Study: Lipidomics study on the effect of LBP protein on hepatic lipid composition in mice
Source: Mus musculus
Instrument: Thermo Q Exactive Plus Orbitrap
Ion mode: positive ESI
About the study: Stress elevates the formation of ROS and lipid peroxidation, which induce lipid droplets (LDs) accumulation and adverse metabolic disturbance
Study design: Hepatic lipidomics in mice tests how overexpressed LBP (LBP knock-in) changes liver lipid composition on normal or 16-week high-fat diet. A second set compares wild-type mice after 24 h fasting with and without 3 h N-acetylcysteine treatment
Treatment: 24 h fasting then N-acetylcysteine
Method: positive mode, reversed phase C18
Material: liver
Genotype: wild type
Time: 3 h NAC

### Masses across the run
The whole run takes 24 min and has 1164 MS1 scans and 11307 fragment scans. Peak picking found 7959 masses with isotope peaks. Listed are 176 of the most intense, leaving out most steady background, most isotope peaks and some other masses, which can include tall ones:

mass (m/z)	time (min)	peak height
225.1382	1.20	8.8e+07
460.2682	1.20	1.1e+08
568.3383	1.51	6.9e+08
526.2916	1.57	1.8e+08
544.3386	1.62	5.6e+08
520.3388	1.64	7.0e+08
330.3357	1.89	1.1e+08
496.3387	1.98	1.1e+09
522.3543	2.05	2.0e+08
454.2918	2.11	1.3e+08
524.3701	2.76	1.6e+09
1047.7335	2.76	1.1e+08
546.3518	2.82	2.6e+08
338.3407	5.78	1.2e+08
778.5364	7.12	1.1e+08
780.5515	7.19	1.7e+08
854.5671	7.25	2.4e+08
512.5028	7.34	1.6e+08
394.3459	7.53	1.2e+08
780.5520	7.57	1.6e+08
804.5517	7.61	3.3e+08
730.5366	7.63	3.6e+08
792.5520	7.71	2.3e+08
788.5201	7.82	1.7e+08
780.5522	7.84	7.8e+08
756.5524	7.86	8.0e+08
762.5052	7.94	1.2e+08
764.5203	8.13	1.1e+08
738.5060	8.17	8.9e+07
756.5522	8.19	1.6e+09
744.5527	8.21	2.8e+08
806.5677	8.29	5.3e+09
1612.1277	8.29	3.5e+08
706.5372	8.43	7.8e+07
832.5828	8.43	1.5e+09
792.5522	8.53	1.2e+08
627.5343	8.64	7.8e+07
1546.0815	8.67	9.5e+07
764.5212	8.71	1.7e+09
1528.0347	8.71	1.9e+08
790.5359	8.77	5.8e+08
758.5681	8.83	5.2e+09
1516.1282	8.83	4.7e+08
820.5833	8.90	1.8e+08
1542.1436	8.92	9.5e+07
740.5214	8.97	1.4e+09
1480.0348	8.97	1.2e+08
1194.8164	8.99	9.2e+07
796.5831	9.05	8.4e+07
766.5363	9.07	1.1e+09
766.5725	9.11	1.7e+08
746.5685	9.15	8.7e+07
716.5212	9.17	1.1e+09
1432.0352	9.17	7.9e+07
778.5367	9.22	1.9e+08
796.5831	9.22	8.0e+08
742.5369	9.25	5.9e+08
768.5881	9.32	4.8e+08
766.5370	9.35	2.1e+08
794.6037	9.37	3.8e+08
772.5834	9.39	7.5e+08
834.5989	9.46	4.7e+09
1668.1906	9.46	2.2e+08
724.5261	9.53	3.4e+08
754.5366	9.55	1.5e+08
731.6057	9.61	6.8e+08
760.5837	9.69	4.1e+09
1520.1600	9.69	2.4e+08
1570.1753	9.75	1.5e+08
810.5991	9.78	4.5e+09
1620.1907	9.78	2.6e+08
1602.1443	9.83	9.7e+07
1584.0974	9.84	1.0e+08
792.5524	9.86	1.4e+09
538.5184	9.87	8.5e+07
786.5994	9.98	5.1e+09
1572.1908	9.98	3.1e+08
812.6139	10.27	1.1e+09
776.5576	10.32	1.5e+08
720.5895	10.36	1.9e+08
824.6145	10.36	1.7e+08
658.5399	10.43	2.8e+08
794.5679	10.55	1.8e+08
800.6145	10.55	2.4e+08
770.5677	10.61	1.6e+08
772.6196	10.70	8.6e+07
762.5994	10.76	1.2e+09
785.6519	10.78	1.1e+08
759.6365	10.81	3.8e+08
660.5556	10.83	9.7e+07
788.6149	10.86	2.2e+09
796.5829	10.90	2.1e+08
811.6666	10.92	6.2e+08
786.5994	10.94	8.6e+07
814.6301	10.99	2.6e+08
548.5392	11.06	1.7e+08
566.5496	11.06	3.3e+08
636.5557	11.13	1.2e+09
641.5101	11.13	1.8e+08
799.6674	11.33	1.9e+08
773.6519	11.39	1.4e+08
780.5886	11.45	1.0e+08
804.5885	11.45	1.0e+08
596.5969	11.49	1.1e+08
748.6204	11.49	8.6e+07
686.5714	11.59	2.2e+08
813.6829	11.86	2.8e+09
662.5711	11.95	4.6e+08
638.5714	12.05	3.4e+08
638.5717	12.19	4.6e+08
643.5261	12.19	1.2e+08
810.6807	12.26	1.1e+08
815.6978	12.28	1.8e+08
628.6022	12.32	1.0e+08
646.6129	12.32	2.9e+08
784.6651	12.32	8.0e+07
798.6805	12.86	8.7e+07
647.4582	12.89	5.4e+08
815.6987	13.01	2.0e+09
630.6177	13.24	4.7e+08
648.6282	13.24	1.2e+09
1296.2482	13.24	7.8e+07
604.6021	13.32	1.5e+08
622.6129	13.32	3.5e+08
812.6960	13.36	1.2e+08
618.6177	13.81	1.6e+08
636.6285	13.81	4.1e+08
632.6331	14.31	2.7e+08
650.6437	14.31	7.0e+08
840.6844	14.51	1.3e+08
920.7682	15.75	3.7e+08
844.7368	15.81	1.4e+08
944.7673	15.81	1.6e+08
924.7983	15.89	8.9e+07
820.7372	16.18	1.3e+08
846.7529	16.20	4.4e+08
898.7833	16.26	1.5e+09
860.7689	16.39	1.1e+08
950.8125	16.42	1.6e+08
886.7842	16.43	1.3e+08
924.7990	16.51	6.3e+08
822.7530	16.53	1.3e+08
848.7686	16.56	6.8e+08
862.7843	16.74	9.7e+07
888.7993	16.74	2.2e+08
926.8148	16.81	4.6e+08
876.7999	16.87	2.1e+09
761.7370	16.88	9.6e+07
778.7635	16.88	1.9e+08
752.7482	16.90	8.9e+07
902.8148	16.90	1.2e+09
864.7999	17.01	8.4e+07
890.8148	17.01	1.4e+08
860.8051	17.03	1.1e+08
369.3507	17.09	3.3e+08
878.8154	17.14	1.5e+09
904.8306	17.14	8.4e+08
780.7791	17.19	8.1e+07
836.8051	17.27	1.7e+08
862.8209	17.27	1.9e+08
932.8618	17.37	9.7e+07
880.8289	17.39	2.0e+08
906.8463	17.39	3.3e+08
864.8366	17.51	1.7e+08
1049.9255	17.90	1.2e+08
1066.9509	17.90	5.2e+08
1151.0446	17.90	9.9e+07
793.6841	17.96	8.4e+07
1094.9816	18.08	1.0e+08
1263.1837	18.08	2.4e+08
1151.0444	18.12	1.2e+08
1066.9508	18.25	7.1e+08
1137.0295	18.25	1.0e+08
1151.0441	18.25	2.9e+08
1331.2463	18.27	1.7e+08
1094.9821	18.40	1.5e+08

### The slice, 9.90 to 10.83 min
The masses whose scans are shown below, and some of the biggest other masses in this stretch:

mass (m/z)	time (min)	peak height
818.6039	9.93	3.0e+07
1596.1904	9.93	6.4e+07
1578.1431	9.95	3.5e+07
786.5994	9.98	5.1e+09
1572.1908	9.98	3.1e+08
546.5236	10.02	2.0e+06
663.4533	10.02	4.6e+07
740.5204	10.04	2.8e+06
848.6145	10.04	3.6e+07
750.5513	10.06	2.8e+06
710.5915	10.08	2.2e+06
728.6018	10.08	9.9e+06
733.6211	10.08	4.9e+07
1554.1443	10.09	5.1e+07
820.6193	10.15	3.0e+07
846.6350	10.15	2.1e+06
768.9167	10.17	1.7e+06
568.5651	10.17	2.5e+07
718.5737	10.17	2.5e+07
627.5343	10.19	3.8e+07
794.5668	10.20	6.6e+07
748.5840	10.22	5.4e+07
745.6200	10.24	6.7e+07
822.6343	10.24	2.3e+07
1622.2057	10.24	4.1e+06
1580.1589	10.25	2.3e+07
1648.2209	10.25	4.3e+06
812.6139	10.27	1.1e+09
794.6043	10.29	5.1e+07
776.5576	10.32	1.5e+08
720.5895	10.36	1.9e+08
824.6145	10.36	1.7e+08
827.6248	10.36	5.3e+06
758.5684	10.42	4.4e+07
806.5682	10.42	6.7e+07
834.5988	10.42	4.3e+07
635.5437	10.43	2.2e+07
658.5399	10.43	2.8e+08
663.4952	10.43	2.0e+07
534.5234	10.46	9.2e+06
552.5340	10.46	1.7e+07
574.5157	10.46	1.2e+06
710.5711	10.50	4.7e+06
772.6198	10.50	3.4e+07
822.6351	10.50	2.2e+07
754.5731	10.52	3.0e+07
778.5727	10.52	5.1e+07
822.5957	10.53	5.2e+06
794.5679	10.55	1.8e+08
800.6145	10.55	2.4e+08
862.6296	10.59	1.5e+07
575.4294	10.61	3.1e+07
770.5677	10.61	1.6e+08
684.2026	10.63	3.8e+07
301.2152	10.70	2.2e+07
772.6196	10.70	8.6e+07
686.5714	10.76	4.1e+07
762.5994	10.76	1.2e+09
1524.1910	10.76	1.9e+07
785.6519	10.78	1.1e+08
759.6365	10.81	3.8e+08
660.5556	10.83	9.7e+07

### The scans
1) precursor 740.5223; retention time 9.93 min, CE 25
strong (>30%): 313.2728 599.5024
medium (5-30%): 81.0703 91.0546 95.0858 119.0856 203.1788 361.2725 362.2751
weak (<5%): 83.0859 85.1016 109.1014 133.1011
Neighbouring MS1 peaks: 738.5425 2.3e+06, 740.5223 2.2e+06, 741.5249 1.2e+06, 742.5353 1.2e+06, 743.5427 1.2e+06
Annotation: Fragments are those of a phosphatidylethanolamine. Mass fits PE 36:4, C41H74NO8P, as [M+H]+.
Assigned peaks: m/z 599.5024 C39H67O4+; m/z 203.1788 C15H23+; m/z 133.1011 C10H13+; m/z 119.0856 C9H11+; m/z 109.1014 C8H13+; m/z 95.0858 C7H11+; m/z 91.0546 C7H7+; m/z 85.1016 C6H13+; m/z 83.0859 C6H11+; m/z 81.0703 C6H9+

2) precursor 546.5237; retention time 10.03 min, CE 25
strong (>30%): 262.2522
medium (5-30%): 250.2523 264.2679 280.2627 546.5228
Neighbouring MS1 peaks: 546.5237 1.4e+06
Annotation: Tentatively the lipid Cer 36:2;O2 (C36H69NO3, [M+H-H2O]+). Estimated probability 0.63.
Assigned peaks: m/z 546.5228 precursor; m/z 280.2627 C18H34NO+; m/z 264.2679 C18H34N+; m/z 262.2522 C18H32N+; m/z 250.2523 C17H32N+

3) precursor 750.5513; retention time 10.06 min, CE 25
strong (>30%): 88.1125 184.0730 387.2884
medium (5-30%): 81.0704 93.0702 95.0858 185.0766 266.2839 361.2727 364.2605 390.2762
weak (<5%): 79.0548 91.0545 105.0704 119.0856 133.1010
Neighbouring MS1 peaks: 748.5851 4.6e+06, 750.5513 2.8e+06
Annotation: Fragments with one fitting formula: 95.0858 C7H11+, 93.0702 C7H9+, 88.1125 C5H14N+, 81.0704 C6H9+.

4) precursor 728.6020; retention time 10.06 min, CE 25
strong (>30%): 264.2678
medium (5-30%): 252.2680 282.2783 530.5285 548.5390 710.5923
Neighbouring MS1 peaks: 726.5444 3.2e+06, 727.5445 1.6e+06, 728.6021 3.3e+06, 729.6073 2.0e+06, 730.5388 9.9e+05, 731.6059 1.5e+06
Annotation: Fragments are those of a hexosylceramide. Mass fits HexCer 18:1;O2/18:0, C42H81NO8, as [M+H]+. Double-bond positions are not determined.
Assigned peaks: m/z 710.5923 C42H80NO7+ (loss of H2O); m/z 548.5390 C36H70NO2+; m/z 530.5285 C36H68NO+; m/z 264.2678 C18H34N+; m/z 252.2680 C17H34N+

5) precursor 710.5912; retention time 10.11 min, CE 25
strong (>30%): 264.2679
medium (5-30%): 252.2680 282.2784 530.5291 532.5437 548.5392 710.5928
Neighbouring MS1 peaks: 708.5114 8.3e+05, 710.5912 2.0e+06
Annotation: Comes out with scan 4, and together they fit one molecule, C42H81NO8, as [M+H]+ there and [M+H-H2O]+ here. That would make the ion C42H80NO7+.
Assigned peaks: m/z 710.5928 precursor; m/z 548.5392 C36H70NO2+; m/z 532.5437 C36H70NO+; m/z 530.5291 C36H68NO+; m/z 282.2784 C18H36NO+; m/z 264.2679 C18H34N+; m/z 252.2680 C17H34N+

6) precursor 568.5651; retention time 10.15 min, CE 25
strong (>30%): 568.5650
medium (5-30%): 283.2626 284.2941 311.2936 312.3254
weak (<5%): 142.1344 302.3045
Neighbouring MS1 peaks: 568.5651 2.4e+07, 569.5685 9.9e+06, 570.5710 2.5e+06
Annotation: The ion is C36H74NO3+. Estimated probability 0.99. Likely class: Fatty Acyls.
Assigned peaks: m/z 568.5650 precursor; m/z 312.3254 C20H42NO+; m/z 311.2936 C20H39O2+; m/z 302.3045 C18H40NO2+; m/z 284.2941 C18H38NO+; m/z 283.2626 C18H35O2+

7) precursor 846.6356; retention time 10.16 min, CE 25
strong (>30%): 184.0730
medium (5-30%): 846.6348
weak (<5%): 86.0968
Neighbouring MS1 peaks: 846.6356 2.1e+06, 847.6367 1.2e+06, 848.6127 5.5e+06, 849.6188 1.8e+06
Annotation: C50H89NO7P+; most likely C50H88NO7P as [M+H]+. No structure assigned. Estimated probability 0.99. Likely class: Glycerophospholipids.
Assigned peaks: m/z 846.6348 precursor; m/z 184.0730 C5H15NO4P+; m/z 86.0968 C5H12N+

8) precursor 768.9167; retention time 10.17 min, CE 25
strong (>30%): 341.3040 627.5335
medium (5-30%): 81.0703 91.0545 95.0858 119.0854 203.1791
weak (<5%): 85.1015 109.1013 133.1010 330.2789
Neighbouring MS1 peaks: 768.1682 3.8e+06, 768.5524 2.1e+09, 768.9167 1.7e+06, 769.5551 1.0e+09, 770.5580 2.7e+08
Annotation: Fragments with one fitting formula: 119.0854 C9H11+, 95.0858 C7H11+, 91.0545 C7H7+, 81.0703 C6H9+. The spectrum may be mixed.

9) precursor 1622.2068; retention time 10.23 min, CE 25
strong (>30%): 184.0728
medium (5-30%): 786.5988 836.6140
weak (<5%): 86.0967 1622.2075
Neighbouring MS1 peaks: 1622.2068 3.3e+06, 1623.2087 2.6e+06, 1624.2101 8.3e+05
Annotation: Ion formula probably C90H172N2NaO16P2+.
Assigned peaks: m/z 1622.2075 precursor; m/z 86.0967 C5H12N+

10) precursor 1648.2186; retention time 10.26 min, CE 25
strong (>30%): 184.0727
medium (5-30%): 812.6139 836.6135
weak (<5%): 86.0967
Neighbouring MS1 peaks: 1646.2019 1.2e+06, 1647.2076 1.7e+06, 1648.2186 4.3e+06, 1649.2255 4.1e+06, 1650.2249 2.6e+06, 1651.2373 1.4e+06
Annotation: Ion formula probably C94H173N2O16P2+.
Assigned peaks: m/z 184.0727 C5H15NO4P+; m/z 86.0967 C5H12N+

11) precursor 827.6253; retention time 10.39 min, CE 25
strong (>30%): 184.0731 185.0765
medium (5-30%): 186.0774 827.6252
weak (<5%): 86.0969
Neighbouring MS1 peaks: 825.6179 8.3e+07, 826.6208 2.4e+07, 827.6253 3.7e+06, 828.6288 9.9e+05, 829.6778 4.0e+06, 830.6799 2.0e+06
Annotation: Ion formula probably C46H88N2O8P+. Estimated probability 0.52.
Assigned peaks: m/z 827.6252 precursor; m/z 186.0774 C8H12NO4+; m/z 184.0731 C5H15NO4P+; m/z 86.0969 C5H12N+

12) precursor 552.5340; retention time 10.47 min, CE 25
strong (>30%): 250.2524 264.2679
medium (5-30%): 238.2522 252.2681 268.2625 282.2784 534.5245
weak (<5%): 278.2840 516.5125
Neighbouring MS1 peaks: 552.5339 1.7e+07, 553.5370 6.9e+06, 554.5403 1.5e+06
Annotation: Lipid: Cer 35:1;O2 (C35H69NO3, [M+H]+).
Assigned peaks: m/z 534.5245 C35H68NO2+ (loss of H2O); m/z 516.5125 C35H66NO+ (loss of 2 H2O); m/z 282.2784 C18H36NO+; m/z 278.2840 C19H36N+; m/z 264.2679 C18H34N+; m/z 252.2681 C17H34N+; m/z 250.2524 C17H32N+

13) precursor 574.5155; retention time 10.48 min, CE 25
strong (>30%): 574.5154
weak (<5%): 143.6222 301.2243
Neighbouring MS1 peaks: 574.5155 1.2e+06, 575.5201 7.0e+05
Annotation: Elutes with scan 12, and the two masses fit one molecule, C35H69NO3, as [M+H]+ there and [M+Na]+ here. So this ion is probably C35H69NNaO3+.

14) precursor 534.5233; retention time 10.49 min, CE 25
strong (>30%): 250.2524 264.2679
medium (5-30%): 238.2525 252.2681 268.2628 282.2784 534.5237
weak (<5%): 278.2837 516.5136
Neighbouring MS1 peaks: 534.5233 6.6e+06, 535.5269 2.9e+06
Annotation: Elutes with scan 12, and the two masses fit one molecule, C35H69NO3, as [M+H]+ there and [M+H-H2O]+ here. The ion is then C35H68NO2+.
Assigned peaks: m/z 534.5237 precursor; m/z 516.5136 C35H66NO+ (loss of H2O); m/z 282.2784 C18H36NO+; m/z 278.2837 C19H36N+; m/z 268.2628 C17H34NO+; m/z 264.2679 C18H34N+; m/z 252.2681 C17H34N+; m/z 250.2524 C17H32N+; m/z 238.2525 C16H32N+

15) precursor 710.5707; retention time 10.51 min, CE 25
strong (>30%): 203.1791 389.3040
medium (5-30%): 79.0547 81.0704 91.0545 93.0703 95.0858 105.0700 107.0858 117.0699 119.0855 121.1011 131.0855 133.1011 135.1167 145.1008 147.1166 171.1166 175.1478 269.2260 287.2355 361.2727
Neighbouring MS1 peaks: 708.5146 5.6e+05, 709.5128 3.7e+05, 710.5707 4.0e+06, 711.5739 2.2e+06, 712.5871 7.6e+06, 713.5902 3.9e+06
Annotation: Level 3: DG 20:4_22:4 | C45H72O5 | [M+NH4]+.
Assigned peaks: m/z 389.3040 C25H41O3+; m/z 361.2727 C23H37O3+; m/z 269.2260 C20H29+; m/z 203.1791 C15H23+; m/z 175.1478 C13H19+; m/z 171.1166 C13H15+; m/z 147.1166 C11H15+; m/z 145.1008 C11H13+; m/z 135.1167 C10H15+; m/z 133.1011 C10H13+; m/z 131.0855 C10H11+; m/z 121.1011 C9H13+; m/z 119.0855 C9H11+; m/z 117.0699 C9H9+; m/z 107.0858 C8H11+; m/z 105.0700 C8H9+; m/z 95.0858 C7H11+; m/z 93.0703 C7H9+; m/z 91.0545 C7H7+; m/z 81.0704 C6H9+; m/z 79.0547 C6H7+

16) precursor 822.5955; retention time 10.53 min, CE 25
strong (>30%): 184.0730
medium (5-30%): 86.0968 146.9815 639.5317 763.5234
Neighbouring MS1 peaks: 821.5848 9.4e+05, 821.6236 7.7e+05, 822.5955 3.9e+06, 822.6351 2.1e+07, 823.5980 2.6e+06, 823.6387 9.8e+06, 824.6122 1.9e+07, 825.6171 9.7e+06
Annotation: The ion is C45H86NNaO8P+. Estimated probability 0.97. Likely class: Glycerophospholipids. Another ion of the same compound would help confirm this.
Assigned peaks: m/z 763.5234 C42H77NaO8P+ (loss of C3H9N); m/z 146.9815 C2H5NaO4P+; m/z 86.0968 C5H12N+

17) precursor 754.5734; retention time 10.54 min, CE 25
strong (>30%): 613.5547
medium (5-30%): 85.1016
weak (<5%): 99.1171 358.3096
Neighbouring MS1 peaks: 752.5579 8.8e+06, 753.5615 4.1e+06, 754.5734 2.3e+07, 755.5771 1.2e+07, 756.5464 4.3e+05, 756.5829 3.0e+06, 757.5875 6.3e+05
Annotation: The ion is C43H81NO7P+. Estimated probability 0.99. Likely class: Glycerophospholipids.
Assigned peaks: m/z 613.5547 C41H73O3+; m/z 358.3096 C24H40NO+; m/z 99.1171 C7H15+; m/z 85.1016 C6H13+

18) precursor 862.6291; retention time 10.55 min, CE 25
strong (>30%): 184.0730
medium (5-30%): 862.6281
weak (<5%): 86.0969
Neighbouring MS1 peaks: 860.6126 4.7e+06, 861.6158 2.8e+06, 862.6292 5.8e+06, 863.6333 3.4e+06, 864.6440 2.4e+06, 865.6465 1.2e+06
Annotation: [M+H]+ of PC 42:6, C50H88NO8P (rule-based lipid annotation).
Assigned peaks: m/z 862.6281 precursor; m/z 184.0730 C5H15NO4P+; m/z 86.0969 C5H12N+

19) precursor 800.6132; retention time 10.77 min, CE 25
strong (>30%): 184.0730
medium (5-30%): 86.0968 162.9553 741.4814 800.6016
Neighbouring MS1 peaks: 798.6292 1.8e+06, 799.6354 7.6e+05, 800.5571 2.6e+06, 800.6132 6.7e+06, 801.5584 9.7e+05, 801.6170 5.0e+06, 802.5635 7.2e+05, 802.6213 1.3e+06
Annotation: The ion is C45H87NO8P+. Estimated probability 1.00.
Assigned peaks: m/z 184.0730 C5H15NO4P+; m/z 86.0968 C5H12N+

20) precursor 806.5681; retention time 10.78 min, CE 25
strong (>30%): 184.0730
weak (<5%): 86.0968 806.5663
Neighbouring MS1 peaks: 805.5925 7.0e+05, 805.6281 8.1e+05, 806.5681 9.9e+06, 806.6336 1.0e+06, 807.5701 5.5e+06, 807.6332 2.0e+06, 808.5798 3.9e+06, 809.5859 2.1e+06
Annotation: Lipid PC 38:6 (C46H80NO8P, [M+H]+); chains and positions are not fixed. Estimated probability 0.97.
Assigned peaks: m/z 806.5663 precursor; m/z 184.0730 C5H15NO4P+; m/z 86.0968 C5H12N+

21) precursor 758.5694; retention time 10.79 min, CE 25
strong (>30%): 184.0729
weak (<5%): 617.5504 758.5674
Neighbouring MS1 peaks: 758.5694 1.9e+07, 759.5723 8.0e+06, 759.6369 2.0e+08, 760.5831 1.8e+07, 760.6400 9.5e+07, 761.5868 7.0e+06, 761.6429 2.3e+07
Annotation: Lipid PC 34:2 (C42H80NO8P, [M+H]+); chains and positions are not fixed. Estimated probability 0.99.
Assigned peaks: m/z 758.5674 precursor; m/z 617.5504 C40H73O4+; m/z 184.0729 C5H15NO4P+

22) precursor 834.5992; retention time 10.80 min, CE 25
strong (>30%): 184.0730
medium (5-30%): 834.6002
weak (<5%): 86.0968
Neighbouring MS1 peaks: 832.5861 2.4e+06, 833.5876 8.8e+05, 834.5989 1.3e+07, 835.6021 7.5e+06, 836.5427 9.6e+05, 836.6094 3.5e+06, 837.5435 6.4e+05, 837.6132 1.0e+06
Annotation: C48H85NO8P+; most likely C48H84NO8P as [M+H]+. No structure assigned. Estimated probability 1.00. Likely class: Glycerophospholipids.
Assigned peaks: m/z 834.6002 precursor; m/z 184.0730 C5H15NO4P+; m/z 86.0968 C5H12N+

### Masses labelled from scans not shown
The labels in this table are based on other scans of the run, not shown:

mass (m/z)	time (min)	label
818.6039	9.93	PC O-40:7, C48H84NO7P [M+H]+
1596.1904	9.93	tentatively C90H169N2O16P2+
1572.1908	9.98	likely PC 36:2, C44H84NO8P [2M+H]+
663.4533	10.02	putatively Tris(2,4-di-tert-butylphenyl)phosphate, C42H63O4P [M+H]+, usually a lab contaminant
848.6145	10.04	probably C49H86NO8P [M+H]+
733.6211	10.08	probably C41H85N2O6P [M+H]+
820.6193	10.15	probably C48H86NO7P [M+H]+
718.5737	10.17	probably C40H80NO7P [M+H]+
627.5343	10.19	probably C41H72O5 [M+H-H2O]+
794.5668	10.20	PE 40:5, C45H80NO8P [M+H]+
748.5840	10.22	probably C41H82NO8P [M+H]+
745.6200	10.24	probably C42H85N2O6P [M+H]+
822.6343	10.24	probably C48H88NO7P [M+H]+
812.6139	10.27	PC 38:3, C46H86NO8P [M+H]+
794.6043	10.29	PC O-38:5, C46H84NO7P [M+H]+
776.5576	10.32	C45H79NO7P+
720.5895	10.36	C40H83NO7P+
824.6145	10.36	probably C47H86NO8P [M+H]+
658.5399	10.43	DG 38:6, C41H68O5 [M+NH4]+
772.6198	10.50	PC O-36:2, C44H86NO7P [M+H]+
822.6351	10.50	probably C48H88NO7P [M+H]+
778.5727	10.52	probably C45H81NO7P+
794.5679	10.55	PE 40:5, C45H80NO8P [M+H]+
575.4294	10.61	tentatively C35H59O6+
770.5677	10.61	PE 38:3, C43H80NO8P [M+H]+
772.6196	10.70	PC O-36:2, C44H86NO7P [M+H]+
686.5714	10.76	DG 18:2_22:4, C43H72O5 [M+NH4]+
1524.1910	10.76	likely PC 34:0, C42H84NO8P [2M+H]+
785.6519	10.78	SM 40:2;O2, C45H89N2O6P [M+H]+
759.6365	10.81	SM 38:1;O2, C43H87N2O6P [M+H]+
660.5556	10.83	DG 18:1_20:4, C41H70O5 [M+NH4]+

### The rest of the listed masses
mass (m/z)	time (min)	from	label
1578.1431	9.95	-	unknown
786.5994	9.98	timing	probably [M+H]+ of the molecule that gives 1572.1908 (likely PC 36:2)
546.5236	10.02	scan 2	tentatively Cer 36:2;O2, C36H69NO3 [M+H-H2O]+
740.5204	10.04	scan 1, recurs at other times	PE 36:4, C41H74NO8P [M+H]+ (perhaps background, or a peak's tail)
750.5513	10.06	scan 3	unknown
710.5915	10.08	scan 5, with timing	probably [M+H-H2O]+ of the molecule that gives 728.6018 (HexCer 18:1;O2/18:0)
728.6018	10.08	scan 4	HexCer 18:1;O2/18:0, C42H81NO8 [M+H]+
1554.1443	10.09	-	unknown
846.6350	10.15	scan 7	probably C50H88NO7P [M+H]+
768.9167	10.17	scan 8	unknown
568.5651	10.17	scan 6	C36H74NO3+
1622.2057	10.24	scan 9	tentatively C90H172N2NaO16P2+
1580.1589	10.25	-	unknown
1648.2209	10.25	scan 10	tentatively C94H173N2O16P2+
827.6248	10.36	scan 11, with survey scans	probably an isotope peak of 824.6145, and not the ion that its scan alone suggests
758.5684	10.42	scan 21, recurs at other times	PC 34:2, C42H80NO8P [M+H]+ (perhaps background, or a peak's tail)
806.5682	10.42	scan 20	PC 38:6, C46H80NO8P [M+H]+
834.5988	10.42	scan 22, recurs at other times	probably C48H84NO8P [M+H]+ (perhaps background, or a peak's tail)
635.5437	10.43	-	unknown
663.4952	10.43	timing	probably [M+Na]+ of the molecule that gives 658.5399 (DG 38:6)
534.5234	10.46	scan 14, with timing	probably [M+H-H2O]+ of the molecule that gives 552.5340 (Cer 35:1;O2)
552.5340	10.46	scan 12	Cer 35:1;O2, C35H69NO3 [M+H]+
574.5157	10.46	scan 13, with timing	probably [M+Na]+ of the molecule that gives 552.5340 (Cer 35:1;O2)
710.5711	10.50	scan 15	DG 20:4_22:4, C45H72O5 [M+NH4]+
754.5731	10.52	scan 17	C43H81NO7P+
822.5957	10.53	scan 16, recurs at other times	probably C45H86NNaO8P+ (perhaps background, or a peak's tail)
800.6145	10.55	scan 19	C45H87NO8P+
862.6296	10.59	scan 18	PC 42:6, C50H88NO8P [M+H]+
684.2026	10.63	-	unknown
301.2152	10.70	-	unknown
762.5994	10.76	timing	probably [M+H]+ of the molecule that gives 1524.1910 (likely PC 34:0)

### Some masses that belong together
- At 9.98 min, 2 masses probably come from one molecule, likely PC 36:2 (C44H84NO8P): 1572.1908 [2M+H]+ and 786.5994 [M+H]+.
- At 10.08 min, 2 masses probably come from one molecule, HexCer 18:1;O2/18:0 (C42H81NO8): 728.6018 [M+H]+ and 710.5915 [M+H-H2O]+.
- At 10.43 min, 2 masses probably come from one molecule, DG 38:6 (C41H68O5): 658.5399 [M+NH4]+ and 663.4952 [M+Na]+.
- At 10.46 min, 3 masses probably come from one molecule, Cer 35:1;O2 (C35H69NO3): 552.5340 [M+H]+, 574.5157 [M+Na]+ and 534.5234 [M+H-H2O]+.
- At 10.76 min, 2 masses probably come from one molecule, likely PC 34:0 (C42H84NO8P): 1524.1910 [2M+H]+ and 762.5994 [M+H]+.